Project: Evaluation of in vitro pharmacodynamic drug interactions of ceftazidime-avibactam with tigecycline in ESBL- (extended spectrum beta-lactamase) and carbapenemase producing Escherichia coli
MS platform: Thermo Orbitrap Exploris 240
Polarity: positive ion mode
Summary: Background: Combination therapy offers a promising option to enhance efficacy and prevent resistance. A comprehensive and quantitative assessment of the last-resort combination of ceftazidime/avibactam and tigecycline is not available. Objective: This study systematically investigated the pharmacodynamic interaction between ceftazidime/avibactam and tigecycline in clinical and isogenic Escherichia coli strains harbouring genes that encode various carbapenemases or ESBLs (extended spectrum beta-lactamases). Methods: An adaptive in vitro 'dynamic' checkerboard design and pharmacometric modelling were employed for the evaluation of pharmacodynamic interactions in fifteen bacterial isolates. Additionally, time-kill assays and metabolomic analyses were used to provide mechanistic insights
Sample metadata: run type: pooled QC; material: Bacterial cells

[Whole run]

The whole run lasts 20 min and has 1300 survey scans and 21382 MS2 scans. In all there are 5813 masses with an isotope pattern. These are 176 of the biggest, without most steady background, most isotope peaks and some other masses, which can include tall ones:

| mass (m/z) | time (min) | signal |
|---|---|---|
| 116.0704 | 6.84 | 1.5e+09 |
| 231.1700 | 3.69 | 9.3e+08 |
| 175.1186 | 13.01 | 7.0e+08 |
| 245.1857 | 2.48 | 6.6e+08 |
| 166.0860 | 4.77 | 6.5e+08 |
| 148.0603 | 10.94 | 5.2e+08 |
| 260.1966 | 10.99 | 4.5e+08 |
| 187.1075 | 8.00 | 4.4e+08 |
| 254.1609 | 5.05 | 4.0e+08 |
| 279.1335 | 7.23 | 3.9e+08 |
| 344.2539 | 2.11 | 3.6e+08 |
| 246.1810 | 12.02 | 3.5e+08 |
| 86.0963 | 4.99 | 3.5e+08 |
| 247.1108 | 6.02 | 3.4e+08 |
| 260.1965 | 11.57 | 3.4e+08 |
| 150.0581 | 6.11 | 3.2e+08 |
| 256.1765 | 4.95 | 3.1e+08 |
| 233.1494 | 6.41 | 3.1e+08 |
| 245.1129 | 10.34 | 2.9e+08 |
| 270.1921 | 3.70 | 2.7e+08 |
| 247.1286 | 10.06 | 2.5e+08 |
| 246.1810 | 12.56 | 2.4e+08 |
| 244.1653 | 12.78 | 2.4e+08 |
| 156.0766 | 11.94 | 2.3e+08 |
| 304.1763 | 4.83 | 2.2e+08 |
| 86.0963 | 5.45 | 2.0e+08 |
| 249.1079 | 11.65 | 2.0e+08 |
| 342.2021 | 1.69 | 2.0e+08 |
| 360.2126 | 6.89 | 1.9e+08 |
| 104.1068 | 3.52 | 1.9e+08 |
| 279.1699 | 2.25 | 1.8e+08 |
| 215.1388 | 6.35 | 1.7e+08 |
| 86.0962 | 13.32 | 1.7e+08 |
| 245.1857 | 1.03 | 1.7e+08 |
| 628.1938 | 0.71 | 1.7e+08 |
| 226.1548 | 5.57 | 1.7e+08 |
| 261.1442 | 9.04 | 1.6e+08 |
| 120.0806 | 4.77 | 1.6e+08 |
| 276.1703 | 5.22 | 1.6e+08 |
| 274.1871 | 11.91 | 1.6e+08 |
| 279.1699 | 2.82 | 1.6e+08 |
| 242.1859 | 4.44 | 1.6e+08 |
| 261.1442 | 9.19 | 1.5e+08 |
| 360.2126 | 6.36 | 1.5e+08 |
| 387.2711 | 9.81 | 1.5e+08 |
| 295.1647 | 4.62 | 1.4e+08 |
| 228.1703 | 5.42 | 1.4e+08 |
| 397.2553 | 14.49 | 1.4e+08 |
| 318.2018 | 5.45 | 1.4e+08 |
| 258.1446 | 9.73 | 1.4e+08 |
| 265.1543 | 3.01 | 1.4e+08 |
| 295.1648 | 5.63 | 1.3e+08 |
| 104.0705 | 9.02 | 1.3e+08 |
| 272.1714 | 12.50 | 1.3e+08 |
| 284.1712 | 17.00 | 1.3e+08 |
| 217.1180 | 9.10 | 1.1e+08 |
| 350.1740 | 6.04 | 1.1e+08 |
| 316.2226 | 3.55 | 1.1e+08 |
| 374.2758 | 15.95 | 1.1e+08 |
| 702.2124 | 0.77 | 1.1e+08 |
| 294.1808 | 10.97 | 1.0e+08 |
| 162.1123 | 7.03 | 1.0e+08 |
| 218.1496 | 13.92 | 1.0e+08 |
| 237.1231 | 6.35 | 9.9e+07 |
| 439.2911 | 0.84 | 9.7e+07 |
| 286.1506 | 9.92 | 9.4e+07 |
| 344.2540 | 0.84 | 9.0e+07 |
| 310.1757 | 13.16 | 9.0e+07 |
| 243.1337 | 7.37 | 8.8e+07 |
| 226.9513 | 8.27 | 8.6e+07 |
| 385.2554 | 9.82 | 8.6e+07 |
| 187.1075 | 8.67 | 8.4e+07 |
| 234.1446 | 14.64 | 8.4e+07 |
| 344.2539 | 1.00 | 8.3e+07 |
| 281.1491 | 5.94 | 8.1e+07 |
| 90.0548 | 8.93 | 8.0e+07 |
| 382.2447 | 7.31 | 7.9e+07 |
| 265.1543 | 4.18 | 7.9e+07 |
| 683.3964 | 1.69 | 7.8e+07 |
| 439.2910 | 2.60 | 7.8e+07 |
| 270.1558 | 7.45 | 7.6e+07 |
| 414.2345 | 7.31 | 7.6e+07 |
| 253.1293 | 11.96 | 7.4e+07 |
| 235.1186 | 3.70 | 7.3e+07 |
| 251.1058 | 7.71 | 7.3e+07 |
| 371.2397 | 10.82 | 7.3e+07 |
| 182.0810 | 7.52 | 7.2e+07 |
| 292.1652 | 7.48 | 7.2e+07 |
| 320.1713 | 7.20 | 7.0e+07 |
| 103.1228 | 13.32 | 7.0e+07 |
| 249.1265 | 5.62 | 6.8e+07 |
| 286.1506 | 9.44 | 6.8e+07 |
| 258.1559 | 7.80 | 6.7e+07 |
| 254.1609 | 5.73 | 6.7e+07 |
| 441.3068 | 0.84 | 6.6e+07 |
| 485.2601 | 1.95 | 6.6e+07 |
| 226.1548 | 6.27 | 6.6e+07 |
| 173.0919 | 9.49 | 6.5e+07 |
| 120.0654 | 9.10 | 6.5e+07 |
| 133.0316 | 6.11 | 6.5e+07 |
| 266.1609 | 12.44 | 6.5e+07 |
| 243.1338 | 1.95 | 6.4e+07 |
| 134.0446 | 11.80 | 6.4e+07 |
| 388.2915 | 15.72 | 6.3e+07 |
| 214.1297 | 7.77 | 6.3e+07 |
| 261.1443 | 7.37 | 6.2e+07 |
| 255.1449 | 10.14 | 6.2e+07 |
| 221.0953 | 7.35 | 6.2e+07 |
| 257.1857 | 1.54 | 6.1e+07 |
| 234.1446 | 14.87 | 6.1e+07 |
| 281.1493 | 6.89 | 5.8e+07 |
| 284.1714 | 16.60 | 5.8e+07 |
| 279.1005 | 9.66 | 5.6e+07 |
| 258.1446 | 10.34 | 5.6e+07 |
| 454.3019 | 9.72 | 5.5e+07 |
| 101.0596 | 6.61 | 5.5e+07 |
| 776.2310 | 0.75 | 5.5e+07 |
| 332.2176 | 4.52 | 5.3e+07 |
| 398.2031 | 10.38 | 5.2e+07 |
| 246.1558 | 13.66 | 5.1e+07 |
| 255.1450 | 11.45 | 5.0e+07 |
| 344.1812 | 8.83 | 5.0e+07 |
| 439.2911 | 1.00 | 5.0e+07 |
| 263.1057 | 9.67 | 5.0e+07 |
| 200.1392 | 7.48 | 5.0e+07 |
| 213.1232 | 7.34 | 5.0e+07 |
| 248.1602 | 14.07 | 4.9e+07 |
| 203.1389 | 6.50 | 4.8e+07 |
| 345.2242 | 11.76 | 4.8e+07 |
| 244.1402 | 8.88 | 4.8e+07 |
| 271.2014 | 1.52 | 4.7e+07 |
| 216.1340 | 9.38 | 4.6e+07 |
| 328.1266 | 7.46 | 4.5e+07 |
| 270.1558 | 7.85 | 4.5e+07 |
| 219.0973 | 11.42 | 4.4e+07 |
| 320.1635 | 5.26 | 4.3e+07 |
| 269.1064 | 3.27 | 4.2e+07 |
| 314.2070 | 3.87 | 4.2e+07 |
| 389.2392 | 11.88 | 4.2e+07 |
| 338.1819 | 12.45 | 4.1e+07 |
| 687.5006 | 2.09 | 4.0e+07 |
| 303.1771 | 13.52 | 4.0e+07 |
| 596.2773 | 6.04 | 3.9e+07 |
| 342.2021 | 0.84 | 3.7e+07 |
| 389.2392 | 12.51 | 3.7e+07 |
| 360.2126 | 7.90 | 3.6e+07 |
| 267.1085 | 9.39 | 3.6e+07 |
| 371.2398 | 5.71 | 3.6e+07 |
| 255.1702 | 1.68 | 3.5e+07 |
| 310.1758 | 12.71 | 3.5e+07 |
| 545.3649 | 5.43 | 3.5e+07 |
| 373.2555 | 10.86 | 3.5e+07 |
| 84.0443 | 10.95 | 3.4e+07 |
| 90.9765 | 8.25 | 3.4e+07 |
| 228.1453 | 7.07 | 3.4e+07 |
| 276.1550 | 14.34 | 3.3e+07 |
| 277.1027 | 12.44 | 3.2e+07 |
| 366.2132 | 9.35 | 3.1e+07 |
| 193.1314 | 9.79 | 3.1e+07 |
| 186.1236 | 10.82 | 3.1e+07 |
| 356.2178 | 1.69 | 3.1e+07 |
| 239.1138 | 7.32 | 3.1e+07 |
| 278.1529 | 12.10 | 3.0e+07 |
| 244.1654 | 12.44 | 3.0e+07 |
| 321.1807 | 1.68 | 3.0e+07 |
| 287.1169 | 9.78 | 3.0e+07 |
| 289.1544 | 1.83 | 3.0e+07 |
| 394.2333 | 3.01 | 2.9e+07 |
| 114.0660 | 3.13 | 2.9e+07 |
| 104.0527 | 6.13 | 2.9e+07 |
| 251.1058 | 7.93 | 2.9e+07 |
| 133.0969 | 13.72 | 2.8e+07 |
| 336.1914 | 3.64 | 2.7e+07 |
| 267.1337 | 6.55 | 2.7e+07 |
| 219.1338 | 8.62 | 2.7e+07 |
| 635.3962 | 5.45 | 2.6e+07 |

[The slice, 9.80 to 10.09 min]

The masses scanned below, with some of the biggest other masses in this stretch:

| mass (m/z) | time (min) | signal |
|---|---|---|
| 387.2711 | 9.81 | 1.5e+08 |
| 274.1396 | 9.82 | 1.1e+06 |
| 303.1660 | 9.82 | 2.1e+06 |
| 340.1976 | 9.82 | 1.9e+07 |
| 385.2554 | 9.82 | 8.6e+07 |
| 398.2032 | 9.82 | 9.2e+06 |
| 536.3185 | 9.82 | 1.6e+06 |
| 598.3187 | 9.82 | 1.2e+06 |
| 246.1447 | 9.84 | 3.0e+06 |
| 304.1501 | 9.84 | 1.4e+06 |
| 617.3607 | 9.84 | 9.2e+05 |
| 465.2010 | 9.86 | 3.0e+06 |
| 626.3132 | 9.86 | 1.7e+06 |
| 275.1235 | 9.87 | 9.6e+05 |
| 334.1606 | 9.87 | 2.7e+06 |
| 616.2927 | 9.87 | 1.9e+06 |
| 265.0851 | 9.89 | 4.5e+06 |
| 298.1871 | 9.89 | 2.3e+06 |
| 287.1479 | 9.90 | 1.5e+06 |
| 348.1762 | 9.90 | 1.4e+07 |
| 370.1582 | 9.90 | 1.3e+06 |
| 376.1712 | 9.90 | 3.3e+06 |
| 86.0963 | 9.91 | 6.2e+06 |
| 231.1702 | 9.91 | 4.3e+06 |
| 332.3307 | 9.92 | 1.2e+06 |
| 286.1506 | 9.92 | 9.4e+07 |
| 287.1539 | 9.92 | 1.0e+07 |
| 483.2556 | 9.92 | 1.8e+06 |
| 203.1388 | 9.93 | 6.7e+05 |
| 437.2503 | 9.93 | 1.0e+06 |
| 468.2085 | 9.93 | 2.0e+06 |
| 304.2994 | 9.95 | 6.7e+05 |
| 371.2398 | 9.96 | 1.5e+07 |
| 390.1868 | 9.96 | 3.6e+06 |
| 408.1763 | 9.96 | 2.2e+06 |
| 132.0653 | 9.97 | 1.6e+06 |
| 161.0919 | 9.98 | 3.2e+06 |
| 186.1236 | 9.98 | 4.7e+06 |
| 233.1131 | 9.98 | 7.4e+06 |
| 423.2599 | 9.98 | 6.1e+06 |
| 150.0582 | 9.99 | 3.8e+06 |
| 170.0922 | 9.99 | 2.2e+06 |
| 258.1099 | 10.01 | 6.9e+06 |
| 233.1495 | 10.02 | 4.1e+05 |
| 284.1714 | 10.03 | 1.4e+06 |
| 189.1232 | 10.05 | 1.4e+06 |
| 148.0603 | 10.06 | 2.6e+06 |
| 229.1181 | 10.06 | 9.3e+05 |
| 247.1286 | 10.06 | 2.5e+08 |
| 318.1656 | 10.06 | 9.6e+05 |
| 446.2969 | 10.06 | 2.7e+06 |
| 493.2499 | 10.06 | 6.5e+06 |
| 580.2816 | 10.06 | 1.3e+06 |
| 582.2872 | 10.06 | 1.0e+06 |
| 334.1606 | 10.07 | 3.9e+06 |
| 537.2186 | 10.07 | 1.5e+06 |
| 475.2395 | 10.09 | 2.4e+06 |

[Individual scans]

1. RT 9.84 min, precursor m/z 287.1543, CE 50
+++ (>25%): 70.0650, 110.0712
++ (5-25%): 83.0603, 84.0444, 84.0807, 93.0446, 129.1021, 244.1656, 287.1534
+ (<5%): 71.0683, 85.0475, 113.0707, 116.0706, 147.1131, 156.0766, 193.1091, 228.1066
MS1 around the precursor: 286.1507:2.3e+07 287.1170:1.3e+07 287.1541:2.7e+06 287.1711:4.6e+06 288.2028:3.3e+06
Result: Ion C11H20N5O4+, likely [M+H]+ of C11H19N5O4; structure open. Confidence 0.84. Likely class: Carboxylic acids and derivatives. The selected precursor is its M+1 isotope peak. The spectrum may be mixed.

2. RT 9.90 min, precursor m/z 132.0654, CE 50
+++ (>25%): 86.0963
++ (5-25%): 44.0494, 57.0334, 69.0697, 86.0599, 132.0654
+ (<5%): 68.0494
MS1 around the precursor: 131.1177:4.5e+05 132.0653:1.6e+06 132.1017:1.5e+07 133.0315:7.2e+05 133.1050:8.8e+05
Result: Ion formula C5H10NO3+; adduct and structure open. Much of the strong signal is not assigned to this ion. The spectrum may be mixed.

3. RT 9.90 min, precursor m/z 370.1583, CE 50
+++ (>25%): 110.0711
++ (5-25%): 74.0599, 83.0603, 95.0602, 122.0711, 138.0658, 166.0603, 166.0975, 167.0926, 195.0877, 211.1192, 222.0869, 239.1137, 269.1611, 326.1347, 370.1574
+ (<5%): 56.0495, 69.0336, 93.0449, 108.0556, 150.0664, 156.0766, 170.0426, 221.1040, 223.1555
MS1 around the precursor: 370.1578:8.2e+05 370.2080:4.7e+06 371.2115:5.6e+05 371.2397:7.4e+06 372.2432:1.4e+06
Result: Ion formula probably C14H25N3NaO7+. Confidence 0.51. The spectrum may be mixed.
Structure candidates for C14H25N3O7 [M+Na]+, most likely first:
  Val-Thr-Glu, CC(C)C(N)C(=O)NC(C(=O)NC(CCC(=O)O)C(=O)O)C(C)O (0.18)
  other (0.82)
Peak assignments:
  370.1574 = C14H25N3NaO7+ precursor
  166.0975 = C8H12N3O+
  166.0603 = C7H8N3O2+
  156.0766 = C6H10N3O2+
  138.0658 = C6H8N3O+
  122.0711 = C6H8N3+
  110.0711 = C5H8N3+
  108.0556 = C5H6N3+
  95.0602 = C5H7N2+
  83.0603 = C4H7N2+
  74.0599 = C3H8NO+

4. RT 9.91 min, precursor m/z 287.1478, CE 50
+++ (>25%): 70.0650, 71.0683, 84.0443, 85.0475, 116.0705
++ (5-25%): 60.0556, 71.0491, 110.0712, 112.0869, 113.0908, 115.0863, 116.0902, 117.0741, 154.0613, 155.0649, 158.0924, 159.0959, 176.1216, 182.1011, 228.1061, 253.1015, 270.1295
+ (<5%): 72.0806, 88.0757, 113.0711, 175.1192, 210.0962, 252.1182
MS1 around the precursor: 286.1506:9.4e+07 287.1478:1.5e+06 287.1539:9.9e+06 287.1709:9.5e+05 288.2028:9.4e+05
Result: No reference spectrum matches. Formula: undetermined. Fragments with one fitting formula: 158.0924 C6H12N3O2+, 154.0613 C6H8N3O2+, 116.0705 C5H10NO2+, 115.0863 C5H11N2O+, 112.0869 C5H10N3+, 110.0712 C5H8N3+, 84.0443 C4H6NO+, 71.0491 C4H7O+, 70.0650 C4H8N+. Often a marker: 110.0712 (histidine immonium), 84.0443 (glutamate or glutamine fragment), 70.0650 (proline immonium); isomers are possible. The spectrum may be mixed.

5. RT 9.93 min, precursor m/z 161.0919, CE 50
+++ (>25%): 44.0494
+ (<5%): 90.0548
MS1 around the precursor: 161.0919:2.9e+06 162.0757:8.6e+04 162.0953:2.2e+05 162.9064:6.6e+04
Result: Ion C6H13N2O3+, likely [M+H]+ of C6H12N2O3; structure open. A better scan would help confirm this. Confidence 0.78.
Structure candidates for C6H12N2O3 [M+H]+, most likely first:
  Daminozide, CN(C)NC(=O)CCC(=O)O (0.31)
  other (0.69)
Peak assignments:
  44.0494 = C2H6N+

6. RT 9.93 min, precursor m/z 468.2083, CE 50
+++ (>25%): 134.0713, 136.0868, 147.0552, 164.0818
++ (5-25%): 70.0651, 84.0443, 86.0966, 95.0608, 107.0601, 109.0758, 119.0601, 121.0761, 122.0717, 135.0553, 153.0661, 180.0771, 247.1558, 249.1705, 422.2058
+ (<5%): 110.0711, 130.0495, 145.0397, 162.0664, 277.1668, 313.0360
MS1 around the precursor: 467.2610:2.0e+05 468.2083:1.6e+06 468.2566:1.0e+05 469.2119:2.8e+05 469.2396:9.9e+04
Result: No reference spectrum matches. Ranked ion formulas (unconfirmed): C20H30N5O8+ 0.56. If right, neutral C20H29N5O8, [M+H]+. Under C20H30N5O8+: fragments: 249.1705 C13H21N4O+, 247.1558 C13H19N4O+, 180.0771 C8H10N3O2+, 164.0818 C8H10N3O+, 153.0661 C7H9N2O2+, 147.0552 C8H7N2O+, 145.0397 C8H5N2O+, 136.0868 C7H10N3+, 135.0553 C7H7N2O+, 134.0713 C7H8N3+, 122.0717 C6H8N3+, 121.0761 C7H9N2+, 119.0601 C7H7N2+, 110.0711 C5H8N3+, 109.0758 C6H9N2+, 107.0601 C6H7N2+, 95.0608 C5H7N2+, 86.0966 C5H12N+, 84.0443 C4H6NO+, 70.0651 C4H8N+.

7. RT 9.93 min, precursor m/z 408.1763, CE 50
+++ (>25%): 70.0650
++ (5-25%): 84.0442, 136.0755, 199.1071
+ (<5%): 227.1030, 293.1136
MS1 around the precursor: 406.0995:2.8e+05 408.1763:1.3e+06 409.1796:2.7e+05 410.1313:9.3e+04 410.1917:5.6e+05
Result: Likely Pro-Glu-Tyr, O=C(O)CCC(NC(=O)C1CCCN1)C(=O)NC(Cc1ccc(O)cc1)C(=O)O or a close isomer (C19H25N3O7, [M+H]+). Confidence 0.74.
Peak assignments:
  293.1136 = C14H17N2O5+
  199.1071 = C9H15N2O3+
  136.0755 = C8H10NO+
  84.0442 = C4H6NO+
  70.0650 = C4H8N+

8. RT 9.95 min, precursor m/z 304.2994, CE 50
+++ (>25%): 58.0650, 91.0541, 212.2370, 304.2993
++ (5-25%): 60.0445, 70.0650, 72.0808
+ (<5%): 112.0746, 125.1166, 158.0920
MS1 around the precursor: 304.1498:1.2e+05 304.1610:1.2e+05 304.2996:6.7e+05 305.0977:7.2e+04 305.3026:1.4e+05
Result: Ion formula C21H38N+; adduct and structure open. Confidence 1.00.
Peak assignments:
  304.2993 = C21H38N+ precursor
  212.2370 = C14H30N+ loss of C7H8
  91.0541 = C7H7+
  72.0808 = C4H10N+
  70.0650 = C4H8N+
  58.0650 = C3H8N+

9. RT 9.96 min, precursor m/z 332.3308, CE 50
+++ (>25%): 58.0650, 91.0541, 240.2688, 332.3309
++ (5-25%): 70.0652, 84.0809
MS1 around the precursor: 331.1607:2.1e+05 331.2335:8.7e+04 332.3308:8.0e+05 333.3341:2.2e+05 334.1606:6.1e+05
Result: Ion formula C23H42N+; adduct and structure open. Confidence 1.00.
Peak assignments:
  332.3309 = C23H42N+ precursor
  240.2688 = C16H34N+ loss of C7H8
  91.0541 = C7H7+
  84.0809 = C5H10N+
  70.0652 = C4H8N+
  58.0650 = C3H8N+

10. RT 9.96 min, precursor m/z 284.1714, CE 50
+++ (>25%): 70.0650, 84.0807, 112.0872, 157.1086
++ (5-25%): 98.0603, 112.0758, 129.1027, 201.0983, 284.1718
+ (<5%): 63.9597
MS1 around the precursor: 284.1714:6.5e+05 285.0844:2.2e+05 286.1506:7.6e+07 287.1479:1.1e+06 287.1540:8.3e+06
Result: Ion formula C12H22N5O3+; adduct and structure open. Confidence 0.99.
Peak assignments:
  284.1718 = C12H22N5O3+ precursor
  201.0983 = C7H13N4O3+ loss of C5H9N
  157.1086 = C6H13N4O+
  129.1027 = C6H13N2O+
  112.0872 = C5H10N3+
  112.0758 = C6H10NO+
  98.0603 = C5H8NO+
  84.0807 = C5H10N+
  70.0650 = C4H8N+

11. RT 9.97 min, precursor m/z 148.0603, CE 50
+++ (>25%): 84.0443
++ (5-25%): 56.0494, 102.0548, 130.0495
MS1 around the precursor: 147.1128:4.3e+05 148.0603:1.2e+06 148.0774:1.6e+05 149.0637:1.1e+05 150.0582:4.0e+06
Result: Putatively glutamic acid (C5H9NO4, [M+H]+): NC(CCC(=O)O)C(=O)O.
Peak assignments:
  130.0495 = C5H8NO3+ loss of H2O
  102.0548 = C4H8NO2+ loss of CH2O2
  84.0443 = C4H6NO+ loss of CH2O2 + H2O
  56.0494 = C3H6N+ loss of C2H4O4

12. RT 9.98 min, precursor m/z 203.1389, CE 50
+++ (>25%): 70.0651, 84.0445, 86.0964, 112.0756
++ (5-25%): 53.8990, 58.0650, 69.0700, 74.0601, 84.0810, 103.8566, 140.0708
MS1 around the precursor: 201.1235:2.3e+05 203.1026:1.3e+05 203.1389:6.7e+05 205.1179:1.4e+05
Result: Ion formula C9H19N2O3+; adduct and structure open. Confidence 1.00.
Peak assignments:
  140.0708 = C7H10NO2+
  112.0756 = C6H10NO+ loss of C3H9NO2
  86.0964 = C5H12N+
  84.0810 = C5H10N+
  84.0445 = C4H6NO+
  74.0601 = C3H8NO+
  70.0651 = C4H8N+
  69.0700 = C5H9+
  58.0650 = C3H8N+

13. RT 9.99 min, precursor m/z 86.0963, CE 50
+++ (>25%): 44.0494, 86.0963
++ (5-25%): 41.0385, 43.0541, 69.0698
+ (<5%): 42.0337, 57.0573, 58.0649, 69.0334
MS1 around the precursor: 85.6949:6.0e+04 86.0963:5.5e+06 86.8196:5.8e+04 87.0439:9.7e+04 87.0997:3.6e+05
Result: Ion formula C5H12N+; adduct and structure open. Possibly formed in the source. Confidence 1.00.
Peak assignments:
  86.0963 = C5H12N+ precursor
  69.0698 = C5H9+ loss of NH3
  44.0494 = C2H6N+ loss of C3H6
  43.0541 = C3H7+ loss of C2H5N
  42.0337 = C2H4N+ loss of C3H8
  41.0385 = C3H5+ loss of C2H7N

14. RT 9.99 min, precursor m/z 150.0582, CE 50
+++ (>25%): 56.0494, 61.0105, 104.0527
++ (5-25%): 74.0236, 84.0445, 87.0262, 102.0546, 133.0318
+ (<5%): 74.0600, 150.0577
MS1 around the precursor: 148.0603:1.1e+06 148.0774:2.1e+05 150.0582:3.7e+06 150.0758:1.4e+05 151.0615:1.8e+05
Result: Putatively Methionine (C5H11NO2S, [M+H]+): NC(CCSC)C(=O)O.
Peak assignments:
  150.0577 = C5H12NO2S+ precursor
  133.0318 = C5H9O2S+ loss of NH3
  104.0527 = C4H10NS+ loss of CH2O2
  102.0546 = C4H8NO2+ loss of CH4S
  87.0262 = C4H7S+ loss of CH5NO2
  84.0445 = C4H6NO+
  74.0600 = C3H8NO+ loss of C2H4OS
  74.0236 = C2H4NO2+ loss of C3H8S
  61.0105 = C2H5S+ loss of C3H7NO2
  56.0494 = C3H6N+ loss of C2H6O2S

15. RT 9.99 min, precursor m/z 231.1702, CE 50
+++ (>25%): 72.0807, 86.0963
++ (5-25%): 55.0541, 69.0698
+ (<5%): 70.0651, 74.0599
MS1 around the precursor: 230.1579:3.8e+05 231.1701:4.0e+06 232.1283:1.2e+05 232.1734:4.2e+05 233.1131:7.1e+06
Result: Ion C11H23N2O3+, likely [M+H]+ of C11H22N2O3; structure open. Confidence 0.98. Likely class: Carboxylic acids and derivatives.
Peak assignments:
  86.0963 = C5H12N+
  72.0807 = C4H10N+
  69.0698 = C5H9+
  55.0541 = C4H7+

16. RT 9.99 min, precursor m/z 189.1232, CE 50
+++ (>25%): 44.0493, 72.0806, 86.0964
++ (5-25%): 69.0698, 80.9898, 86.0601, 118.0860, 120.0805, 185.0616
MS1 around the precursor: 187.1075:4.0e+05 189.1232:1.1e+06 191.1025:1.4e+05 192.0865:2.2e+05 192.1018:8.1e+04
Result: Ion formula C8H17N2O3+; adduct and structure open. Confidence 1.00. Likely class: Carboxylic acids and derivatives. Possibly formed in the source.
Peak assignments:
  118.0860 = C5H12NO2+ loss of C3H5NO
  86.0964 = C5H12N+
  86.0601 = C4H8NO+
  72.0806 = C4H10N+
  69.0698 = C5H9+
  44.0493 = C2H6N+

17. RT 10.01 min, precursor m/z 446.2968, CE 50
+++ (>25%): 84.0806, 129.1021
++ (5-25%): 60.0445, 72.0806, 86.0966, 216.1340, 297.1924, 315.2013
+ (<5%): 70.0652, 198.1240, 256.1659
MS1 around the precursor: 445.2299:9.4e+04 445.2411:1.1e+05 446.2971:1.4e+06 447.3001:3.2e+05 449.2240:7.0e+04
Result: Ion C20H40N5O6+, likely [M+H]+ of C20H39N5O6; structure open. Confidence 0.99.
Peak assignments:
  297.1924 = C14H25N4O3+
  256.1659 = C12H22N3O3+
  216.1340 = C9H18N3O3+
  129.1021 = C6H13N2O+
  86.0966 = C5H12N+
  84.0806 = C5H10N+
  72.0806 = C4H10N+
  70.0652 = C4H8N+
  60.0445 = C2H6NO+

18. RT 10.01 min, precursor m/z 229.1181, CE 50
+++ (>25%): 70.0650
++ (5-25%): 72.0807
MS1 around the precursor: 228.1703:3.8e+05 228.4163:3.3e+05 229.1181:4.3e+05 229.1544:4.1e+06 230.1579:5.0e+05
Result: Ion C10H17N2O4+, likely [M+H]+ of C10H16N2O4; structure open. Confidence 0.94.
Peak assignments:
  72.0807 = C4H10N+
  70.0650 = C4H8N+

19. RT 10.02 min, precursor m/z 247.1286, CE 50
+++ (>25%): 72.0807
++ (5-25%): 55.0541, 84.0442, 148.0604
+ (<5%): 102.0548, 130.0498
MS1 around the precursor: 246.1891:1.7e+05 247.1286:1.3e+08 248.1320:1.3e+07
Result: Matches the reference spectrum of Val-Glu. Formula C10H18N2O5, ion [M+H]+, structure CC(C)C(N)C(=O)NC(CCC(=O)O)C(=O)O.
Peak assignments:
  148.0604 = C5H10NO4+ from *NC(CCC(=O)O)C(=O)O
  130.0498 = C5H8NO3+
  102.0548 = C4H8NO2+
  84.0442 = C4H6NO+
  72.0807 = C4H10N+ valine immonium
  55.0541 = C4H7+

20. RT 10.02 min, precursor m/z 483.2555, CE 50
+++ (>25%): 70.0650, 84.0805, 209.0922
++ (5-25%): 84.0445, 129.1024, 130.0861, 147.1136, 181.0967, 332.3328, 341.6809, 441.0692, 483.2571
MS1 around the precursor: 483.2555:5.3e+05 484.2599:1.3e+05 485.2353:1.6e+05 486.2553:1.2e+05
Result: Ion C21H35N6O7+, likely [M+H]+ of C21H34N6O7; structure open. Confidence 0.96.
Structure candidates for C21H34N6O7 [M+H]+, most likely first:
  CC(NC(=O)CNC(=O)C1CCCN1C(=O)C1CCC(=O)N1)C(=O)NC(CCCCN)C(=O)O (in silico) (0.21)
  other (0.79)
Peak assignments:
  483.2571 = C21H35N6O7+ precursor
  209.0922 = C10H13N2O3+
  181.0967 = C9H13N2O2+
  147.1136 = C6H15N2O2+
  130.0861 = C6H12NO2+
  129.1024 = C6H13N2O+
  84.0805 = C5H10N+
  84.0445 = C4H6NO+
  70.0650 = C4H8N+

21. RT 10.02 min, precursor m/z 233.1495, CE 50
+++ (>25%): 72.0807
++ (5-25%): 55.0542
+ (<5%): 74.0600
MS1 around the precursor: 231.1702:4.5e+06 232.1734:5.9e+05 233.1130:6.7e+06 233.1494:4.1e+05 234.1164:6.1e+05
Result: Ion C10H21N2O4+, likely [M+H]+ of C10H20N2O4; structure open. Confidence 0.99.
Peak assignments:
  72.0807 = C4H10N+
  55.0542 = C4H7+

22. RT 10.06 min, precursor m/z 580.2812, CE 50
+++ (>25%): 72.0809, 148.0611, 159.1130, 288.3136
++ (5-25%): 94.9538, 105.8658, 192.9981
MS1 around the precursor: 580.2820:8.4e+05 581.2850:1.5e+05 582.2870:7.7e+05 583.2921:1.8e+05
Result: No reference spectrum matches. Formula: undetermined. Fragments with one fitting formula: 159.1130 C7H15N2O2+, 72.0809 C4H10N+.

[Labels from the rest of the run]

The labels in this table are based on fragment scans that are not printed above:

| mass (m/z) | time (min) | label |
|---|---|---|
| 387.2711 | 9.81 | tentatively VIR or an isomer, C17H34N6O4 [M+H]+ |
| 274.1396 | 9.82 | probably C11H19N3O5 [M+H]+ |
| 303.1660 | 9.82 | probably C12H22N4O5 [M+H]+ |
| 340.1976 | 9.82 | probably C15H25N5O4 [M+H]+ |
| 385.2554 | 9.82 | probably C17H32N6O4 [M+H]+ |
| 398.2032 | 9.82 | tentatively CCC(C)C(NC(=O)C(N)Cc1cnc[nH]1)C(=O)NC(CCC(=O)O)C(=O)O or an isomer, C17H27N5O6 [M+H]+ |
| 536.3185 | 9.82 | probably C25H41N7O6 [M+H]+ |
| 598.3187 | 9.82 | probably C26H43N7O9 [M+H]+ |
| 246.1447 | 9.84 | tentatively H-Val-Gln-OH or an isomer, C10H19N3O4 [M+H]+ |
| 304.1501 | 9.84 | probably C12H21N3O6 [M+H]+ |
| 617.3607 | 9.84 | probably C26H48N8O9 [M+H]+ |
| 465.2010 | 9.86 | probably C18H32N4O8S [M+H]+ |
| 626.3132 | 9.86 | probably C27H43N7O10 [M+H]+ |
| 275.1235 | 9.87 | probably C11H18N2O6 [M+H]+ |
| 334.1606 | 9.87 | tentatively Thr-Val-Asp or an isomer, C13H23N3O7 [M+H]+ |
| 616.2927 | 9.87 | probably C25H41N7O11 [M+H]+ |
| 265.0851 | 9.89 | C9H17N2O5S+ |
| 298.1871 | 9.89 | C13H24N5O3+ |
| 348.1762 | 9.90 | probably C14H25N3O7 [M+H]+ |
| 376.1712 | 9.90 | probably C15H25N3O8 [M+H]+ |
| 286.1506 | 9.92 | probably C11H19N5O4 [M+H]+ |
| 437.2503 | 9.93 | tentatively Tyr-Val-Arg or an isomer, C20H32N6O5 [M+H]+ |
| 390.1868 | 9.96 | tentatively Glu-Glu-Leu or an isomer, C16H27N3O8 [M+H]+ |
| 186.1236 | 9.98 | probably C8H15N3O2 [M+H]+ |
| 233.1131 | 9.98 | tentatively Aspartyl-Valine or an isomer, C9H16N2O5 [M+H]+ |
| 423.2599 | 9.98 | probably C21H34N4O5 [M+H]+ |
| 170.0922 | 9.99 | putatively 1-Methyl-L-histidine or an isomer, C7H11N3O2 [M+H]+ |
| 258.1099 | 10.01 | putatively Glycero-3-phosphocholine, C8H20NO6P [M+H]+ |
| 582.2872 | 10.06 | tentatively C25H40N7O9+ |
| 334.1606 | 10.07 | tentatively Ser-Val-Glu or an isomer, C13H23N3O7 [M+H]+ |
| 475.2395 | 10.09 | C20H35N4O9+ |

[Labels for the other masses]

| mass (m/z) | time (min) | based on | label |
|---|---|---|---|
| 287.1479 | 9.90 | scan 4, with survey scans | probably an isotope peak of 286.1506 |
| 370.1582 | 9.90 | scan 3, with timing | probably [M+Na]+ of the molecule that gives 348.1762 (C14H25N3O7) |
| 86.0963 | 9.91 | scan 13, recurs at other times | C5H12N+ (perhaps background, or a peak's tail) |
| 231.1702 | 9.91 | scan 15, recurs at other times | probably C11H22N2O3 [M+H]+ (perhaps background, or a peak's tail) |
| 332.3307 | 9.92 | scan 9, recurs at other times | C23H42N+ (perhaps background, or a peak's tail) |
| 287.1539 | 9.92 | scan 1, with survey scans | probably an isotope peak of 286.1506 |
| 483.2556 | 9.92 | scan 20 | probably C21H34N6O7 [M+H]+ |
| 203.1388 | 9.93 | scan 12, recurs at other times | C9H19N2O3+ (perhaps background, or a peak's tail) |
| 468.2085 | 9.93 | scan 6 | not assigned |
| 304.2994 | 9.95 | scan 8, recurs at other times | C21H38N+ (perhaps background, or a peak's tail) |
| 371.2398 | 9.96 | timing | probably [2M+H]+ of the molecule that gives 186.1236 (C8H15N3O2) |
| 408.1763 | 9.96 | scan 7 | likely Pro-Glu-Tyr or an isomer, C19H25N3O7 [M+H]+ |
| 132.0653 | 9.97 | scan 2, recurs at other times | probably C5H10NO3+ (the spectrum may be mixed) (perhaps background, or a peak's tail) |
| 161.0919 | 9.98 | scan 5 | probably C6H12N2O3 [M+H]+ |
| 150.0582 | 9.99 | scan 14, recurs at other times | putatively Methionine, C5H11NO2S [M+H]+ (perhaps background, or a peak's tail) |
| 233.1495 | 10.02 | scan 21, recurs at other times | probably C10H20N2O4 [M+H]+ (perhaps background, or a peak's tail) |
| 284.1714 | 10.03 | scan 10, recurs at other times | C12H22N5O3+ (perhaps background, or a peak's tail) |
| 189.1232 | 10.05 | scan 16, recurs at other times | C8H17N2O3+ (perhaps background, or a peak's tail) |
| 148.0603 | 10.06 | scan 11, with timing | putatively glutamic acid, C5H9NO4 [M+H]+, though it may just be an in-source fragment of the molecule that gives 247.1286 (putatively Val-Glu) |
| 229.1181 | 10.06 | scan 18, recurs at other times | probably C10H16N2O4 [M+H]+ (perhaps background, or a peak's tail) |
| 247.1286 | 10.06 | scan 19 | putatively Val-Glu, C10H18N2O5 [M+H]+ |
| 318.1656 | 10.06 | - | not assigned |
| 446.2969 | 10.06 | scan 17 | probably C20H39N5O6 [M+H]+ |
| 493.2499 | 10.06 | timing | probably [2M+H]+ of the molecule that gives 247.1286 (putatively Val-Glu) |
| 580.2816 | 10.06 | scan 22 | not assigned |
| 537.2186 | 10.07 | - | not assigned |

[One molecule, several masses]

- At 9.90 min, 2 masses probably come from one molecule, C14H25N3O7: 348.1762 [M+H]+ and 370.1582 [M+Na]+.
- At 9.98 min, 2 masses probably come from one molecule, C8H15N3O2: 186.1236 [M+H]+ and 371.2398 [2M+H]+.
- At 10.06 min, 2 masses probably come from one molecule, putatively Val-Glu (C10H18N2O5): 247.1286 [M+H]+ and 493.2499 [2M+H]+.